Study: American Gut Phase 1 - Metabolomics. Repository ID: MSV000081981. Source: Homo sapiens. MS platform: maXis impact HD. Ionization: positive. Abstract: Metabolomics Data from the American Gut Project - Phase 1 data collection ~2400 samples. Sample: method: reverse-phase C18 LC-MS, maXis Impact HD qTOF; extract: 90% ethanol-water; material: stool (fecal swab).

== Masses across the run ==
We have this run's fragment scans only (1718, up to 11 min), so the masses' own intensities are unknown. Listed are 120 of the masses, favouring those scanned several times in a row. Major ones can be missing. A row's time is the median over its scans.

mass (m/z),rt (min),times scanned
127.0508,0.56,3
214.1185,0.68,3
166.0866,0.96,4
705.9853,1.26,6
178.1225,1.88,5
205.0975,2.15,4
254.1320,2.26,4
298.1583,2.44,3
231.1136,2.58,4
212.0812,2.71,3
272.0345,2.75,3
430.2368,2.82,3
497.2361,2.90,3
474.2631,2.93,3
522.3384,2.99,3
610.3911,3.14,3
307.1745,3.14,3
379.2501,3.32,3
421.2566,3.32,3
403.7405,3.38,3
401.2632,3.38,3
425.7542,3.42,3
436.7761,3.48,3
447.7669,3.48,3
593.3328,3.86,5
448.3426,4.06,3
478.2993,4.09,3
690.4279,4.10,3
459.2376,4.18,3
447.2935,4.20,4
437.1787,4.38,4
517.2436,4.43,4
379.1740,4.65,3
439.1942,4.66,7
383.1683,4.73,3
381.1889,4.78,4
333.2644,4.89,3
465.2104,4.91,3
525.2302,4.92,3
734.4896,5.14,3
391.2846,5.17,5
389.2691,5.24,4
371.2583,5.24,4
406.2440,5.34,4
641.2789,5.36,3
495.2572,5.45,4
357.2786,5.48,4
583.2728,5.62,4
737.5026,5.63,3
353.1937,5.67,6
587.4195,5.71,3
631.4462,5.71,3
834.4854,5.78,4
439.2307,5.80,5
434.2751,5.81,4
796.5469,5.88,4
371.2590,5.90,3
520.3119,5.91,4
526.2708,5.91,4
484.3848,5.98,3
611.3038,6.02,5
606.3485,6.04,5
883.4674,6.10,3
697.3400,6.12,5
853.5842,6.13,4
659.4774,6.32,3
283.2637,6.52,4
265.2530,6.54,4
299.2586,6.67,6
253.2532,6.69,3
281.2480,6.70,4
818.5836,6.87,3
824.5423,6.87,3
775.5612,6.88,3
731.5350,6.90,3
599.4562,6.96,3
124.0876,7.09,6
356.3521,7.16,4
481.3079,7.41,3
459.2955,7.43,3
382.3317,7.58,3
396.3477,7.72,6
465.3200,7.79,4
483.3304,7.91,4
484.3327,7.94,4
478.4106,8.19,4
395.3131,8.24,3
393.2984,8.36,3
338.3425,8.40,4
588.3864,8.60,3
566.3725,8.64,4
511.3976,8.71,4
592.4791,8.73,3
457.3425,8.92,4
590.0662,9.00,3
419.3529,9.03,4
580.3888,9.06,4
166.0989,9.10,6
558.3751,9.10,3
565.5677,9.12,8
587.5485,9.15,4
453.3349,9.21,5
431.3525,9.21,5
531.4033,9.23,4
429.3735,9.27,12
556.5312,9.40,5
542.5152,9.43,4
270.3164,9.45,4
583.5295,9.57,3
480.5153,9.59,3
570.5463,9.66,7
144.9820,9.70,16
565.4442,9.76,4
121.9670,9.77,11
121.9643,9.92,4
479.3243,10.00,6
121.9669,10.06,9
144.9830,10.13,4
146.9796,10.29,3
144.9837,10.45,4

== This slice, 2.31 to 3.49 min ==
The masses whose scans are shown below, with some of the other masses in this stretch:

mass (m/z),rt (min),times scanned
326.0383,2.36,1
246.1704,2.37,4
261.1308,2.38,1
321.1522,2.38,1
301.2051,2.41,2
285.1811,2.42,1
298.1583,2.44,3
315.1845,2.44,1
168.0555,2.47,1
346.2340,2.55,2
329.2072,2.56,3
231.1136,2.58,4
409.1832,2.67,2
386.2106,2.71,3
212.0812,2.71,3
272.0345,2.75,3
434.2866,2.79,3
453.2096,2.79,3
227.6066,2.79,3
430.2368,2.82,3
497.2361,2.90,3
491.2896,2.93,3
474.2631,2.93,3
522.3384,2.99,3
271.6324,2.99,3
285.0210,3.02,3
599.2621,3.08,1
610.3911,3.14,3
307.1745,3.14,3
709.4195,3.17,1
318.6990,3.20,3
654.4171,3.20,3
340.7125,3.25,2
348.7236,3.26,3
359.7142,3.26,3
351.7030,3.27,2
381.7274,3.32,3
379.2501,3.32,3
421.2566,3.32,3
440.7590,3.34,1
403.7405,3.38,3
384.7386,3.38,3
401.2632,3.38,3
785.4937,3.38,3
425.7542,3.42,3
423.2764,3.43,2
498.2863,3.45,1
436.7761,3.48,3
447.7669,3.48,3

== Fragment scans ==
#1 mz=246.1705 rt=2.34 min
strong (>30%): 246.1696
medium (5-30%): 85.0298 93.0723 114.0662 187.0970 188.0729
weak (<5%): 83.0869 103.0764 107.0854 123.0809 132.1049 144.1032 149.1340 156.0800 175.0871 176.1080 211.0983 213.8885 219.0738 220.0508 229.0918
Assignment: Tentative composition C12H24NO4+.

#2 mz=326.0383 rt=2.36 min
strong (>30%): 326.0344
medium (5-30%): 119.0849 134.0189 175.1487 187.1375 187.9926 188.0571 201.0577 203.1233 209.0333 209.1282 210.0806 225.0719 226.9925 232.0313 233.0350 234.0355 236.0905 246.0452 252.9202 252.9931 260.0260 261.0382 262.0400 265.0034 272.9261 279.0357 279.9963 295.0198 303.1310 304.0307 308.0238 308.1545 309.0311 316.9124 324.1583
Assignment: Mass differences fit C2H6O to 279.9963. By mass alone: 119.0849 C9H11+. No formula scored well. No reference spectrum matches.

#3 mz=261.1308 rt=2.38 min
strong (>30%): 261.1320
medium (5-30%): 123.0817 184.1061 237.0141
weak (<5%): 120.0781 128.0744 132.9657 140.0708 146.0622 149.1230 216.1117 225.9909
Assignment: Tentative composition C10H22NaO6+. Another ion of the same compound would help confirm this.

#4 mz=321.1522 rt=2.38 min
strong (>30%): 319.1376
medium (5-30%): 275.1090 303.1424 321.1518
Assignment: Mass differences fit H2O to 303.1424. Tentative formulas, best first: C18H25O3S+, score 0.36. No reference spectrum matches.

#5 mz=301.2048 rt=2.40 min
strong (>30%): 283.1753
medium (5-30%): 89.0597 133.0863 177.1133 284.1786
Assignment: By mass alone: 89.0597 C4H9O2+. Commonly read as 89.0597 (polyethylene glycol unit), though other structures fit. No formula scored well. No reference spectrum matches.

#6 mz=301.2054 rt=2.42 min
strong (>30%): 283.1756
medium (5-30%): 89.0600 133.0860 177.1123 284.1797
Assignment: By mass alone: 89.0600 C4H9O2+. Commonly read as 89.0600 (polyethylene glycol unit), though other structures fit. No formula scored well. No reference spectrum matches.

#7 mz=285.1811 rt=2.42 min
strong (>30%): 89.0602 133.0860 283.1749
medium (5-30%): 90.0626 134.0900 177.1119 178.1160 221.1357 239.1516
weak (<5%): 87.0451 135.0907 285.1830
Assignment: Tentative composition C14H25N2O4+. Another ion of the same compound would help confirm this.

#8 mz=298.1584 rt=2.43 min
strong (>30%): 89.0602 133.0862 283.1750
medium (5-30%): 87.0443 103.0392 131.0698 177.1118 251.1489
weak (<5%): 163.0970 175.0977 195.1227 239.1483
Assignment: By mass alone: 89.0602 C4H9O2+, 87.0443 C4H7O2+. Commonly read as 89.0602 (polyethylene glycol unit), though other structures fit. No formula scored well. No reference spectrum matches.

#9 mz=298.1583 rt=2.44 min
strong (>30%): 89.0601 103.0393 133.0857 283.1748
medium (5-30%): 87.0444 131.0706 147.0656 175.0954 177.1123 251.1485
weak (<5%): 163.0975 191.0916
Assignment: By mass alone: 89.0601 C4H9O2+, 87.0444 C4H7O2+. Commonly read as 89.0601 (polyethylene glycol unit), though other structures fit. No formula scored well. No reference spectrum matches.

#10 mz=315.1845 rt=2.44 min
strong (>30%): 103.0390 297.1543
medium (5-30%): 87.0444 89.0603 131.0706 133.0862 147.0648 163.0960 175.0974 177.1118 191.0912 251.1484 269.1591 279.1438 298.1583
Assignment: Reads as magnesium adduct ion (MgC15H31O3S+).

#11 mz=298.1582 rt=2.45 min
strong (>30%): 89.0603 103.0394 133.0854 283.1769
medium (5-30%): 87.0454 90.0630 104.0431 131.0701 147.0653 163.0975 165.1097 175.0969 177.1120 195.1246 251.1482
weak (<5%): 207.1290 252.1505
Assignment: By mass alone: 89.0603 C4H9O2+. Commonly read as 89.0603 (polyethylene glycol unit), though other structures fit. No formula scored well. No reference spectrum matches.

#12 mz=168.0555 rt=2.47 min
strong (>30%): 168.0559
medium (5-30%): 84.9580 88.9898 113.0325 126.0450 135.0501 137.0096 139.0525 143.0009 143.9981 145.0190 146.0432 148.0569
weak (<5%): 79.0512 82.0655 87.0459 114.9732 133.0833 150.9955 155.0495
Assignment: Mass differences fit C2H2O to 126.0450. No formula scored well. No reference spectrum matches.

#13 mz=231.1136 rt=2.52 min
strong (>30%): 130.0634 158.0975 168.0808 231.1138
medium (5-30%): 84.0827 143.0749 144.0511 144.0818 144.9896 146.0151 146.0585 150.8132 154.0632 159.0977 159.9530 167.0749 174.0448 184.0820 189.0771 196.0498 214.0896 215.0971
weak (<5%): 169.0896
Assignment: The ion is C13H15N2O2+. This scan alone may not settle the call.

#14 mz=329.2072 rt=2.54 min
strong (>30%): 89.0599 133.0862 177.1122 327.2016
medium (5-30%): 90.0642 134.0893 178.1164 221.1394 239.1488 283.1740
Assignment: By mass alone: 89.0599 C4H9O2+. Commonly read as 89.0599 (polyethylene glycol unit), though other structures fit. No formula scored well. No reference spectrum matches.

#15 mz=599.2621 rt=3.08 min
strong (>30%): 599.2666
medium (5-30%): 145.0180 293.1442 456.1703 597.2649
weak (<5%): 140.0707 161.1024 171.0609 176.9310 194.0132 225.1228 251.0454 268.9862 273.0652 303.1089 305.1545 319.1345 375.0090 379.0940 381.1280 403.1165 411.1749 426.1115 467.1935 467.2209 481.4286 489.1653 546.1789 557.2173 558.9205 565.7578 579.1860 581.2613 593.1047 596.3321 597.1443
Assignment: Mass differences fit C5H8O4 to 467.2209. By mass alone: 140.0707 C7H10NO2+. No formula scored well. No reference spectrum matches.

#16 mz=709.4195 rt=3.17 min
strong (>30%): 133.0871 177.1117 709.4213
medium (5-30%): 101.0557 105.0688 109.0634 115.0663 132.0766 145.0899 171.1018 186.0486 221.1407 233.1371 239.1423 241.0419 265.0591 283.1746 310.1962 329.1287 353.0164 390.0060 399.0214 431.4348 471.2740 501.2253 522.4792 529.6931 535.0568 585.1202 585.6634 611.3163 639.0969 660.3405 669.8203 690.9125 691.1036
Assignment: Tentative composition C31H65O17+. This scan alone may not settle the call.

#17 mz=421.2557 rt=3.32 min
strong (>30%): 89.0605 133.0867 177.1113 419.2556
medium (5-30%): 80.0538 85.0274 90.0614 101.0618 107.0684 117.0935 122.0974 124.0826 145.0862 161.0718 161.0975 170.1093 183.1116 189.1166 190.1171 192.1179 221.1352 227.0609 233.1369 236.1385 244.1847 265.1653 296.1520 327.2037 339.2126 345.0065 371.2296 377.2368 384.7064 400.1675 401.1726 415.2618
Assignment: By mass alone: 145.0862 C7H13O3+, 89.0605 C4H9O2+, 85.0274 C4H5O2+. Commonly read as 89.0605 (polyethylene glycol unit), though other structures fit. No formula scored well. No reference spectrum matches.

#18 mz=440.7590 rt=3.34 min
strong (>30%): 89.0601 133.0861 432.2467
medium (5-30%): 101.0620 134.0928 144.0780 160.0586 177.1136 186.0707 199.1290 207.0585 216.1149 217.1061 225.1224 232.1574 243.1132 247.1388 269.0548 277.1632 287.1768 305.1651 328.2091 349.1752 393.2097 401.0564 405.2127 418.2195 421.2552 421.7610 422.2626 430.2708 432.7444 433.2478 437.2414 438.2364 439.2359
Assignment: By mass alone: 89.0601 C4H9O2+. Commonly read as 89.0601 (polyethylene glycol unit), though other structures fit. No formula scored well. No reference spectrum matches.

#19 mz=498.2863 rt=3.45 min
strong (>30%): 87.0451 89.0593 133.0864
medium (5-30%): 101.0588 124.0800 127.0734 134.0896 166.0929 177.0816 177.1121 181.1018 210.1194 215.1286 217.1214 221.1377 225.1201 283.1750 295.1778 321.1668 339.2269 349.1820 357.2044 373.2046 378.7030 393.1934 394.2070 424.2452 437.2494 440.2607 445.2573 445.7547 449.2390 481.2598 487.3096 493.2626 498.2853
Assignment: Mass differences fit NH3 to 481.2598. By mass alone: 89.0593 C4H9O2+. Commonly read as 89.0593 (polyethylene glycol unit), though other structures fit. No formula scored well. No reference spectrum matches.

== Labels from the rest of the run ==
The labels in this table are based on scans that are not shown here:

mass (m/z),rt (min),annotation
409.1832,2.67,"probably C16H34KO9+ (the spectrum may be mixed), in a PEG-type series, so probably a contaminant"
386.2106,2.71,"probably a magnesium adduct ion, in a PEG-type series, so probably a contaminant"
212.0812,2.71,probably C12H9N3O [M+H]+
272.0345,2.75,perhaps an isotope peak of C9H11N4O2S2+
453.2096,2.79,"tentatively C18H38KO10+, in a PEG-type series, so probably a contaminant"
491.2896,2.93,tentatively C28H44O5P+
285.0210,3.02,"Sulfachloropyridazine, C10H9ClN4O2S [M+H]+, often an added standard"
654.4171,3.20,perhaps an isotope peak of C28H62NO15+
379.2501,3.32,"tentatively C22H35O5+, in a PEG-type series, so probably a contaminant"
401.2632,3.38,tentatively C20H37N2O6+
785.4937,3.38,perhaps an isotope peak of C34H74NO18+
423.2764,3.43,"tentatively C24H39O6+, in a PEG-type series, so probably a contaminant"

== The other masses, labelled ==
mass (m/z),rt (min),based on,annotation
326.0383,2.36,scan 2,not assigned
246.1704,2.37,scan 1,tentatively C12H24NO4+
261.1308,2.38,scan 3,tentatively C10H22NaO6+
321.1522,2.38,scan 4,not assigned
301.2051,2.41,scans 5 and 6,not assigned
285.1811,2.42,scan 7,tentatively C14H25N2O4+
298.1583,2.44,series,"likely an ethoxylated polymer, in a series 44.026 Da apart in neutral mass"
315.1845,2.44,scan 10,probably a magnesium adduct ion
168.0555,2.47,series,"likely an ethoxylated polymer, in a series 44.026 Da apart in neutral mass"
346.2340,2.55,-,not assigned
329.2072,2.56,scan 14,not assigned
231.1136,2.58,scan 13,probably C13H15N2O2+
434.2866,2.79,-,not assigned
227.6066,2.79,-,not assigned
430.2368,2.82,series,"likely an ethoxylated polymer, in a series 44.026 Da apart in neutral mass"
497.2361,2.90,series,"likely an ethoxylated polymer, in a series 44.026 Da apart in neutral mass"
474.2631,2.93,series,"likely an ethoxylated polymer, in a series 44.026 Da apart in neutral mass"
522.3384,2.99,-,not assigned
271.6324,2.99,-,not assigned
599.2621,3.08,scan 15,not assigned
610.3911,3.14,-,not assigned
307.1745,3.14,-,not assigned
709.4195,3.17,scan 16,tentatively C31H65O17+
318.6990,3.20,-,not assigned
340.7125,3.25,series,"likely an ethoxylated polymer, in a series 44.026 Da apart in neutral mass"
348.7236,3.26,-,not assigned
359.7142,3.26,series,"likely an ethoxylated polymer, in a series 44.026 Da apart in neutral mass"
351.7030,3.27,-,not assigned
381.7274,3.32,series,"likely an ethoxylated polymer, in a series 44.026 Da apart in neutral mass"
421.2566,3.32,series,"likely an ethoxylated polymer, in a series 44.026 Da apart in neutral mass"
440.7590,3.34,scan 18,not assigned
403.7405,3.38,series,"likely an ethoxylated polymer, in a series 44.026 Da apart in neutral mass"
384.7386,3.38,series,"likely an ethoxylated polymer, in a series 44.026 Da apart in neutral mass"
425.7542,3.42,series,"likely an ethoxylated polymer, in a series 44.026 Da apart in neutral mass"
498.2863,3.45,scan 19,not assigned
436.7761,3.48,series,"likely an ethoxylated polymer, in a series 44.026 Da apart in neutral mass"
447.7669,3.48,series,"likely an ethoxylated polymer, in a series 44.026 Da apart in neutral mass"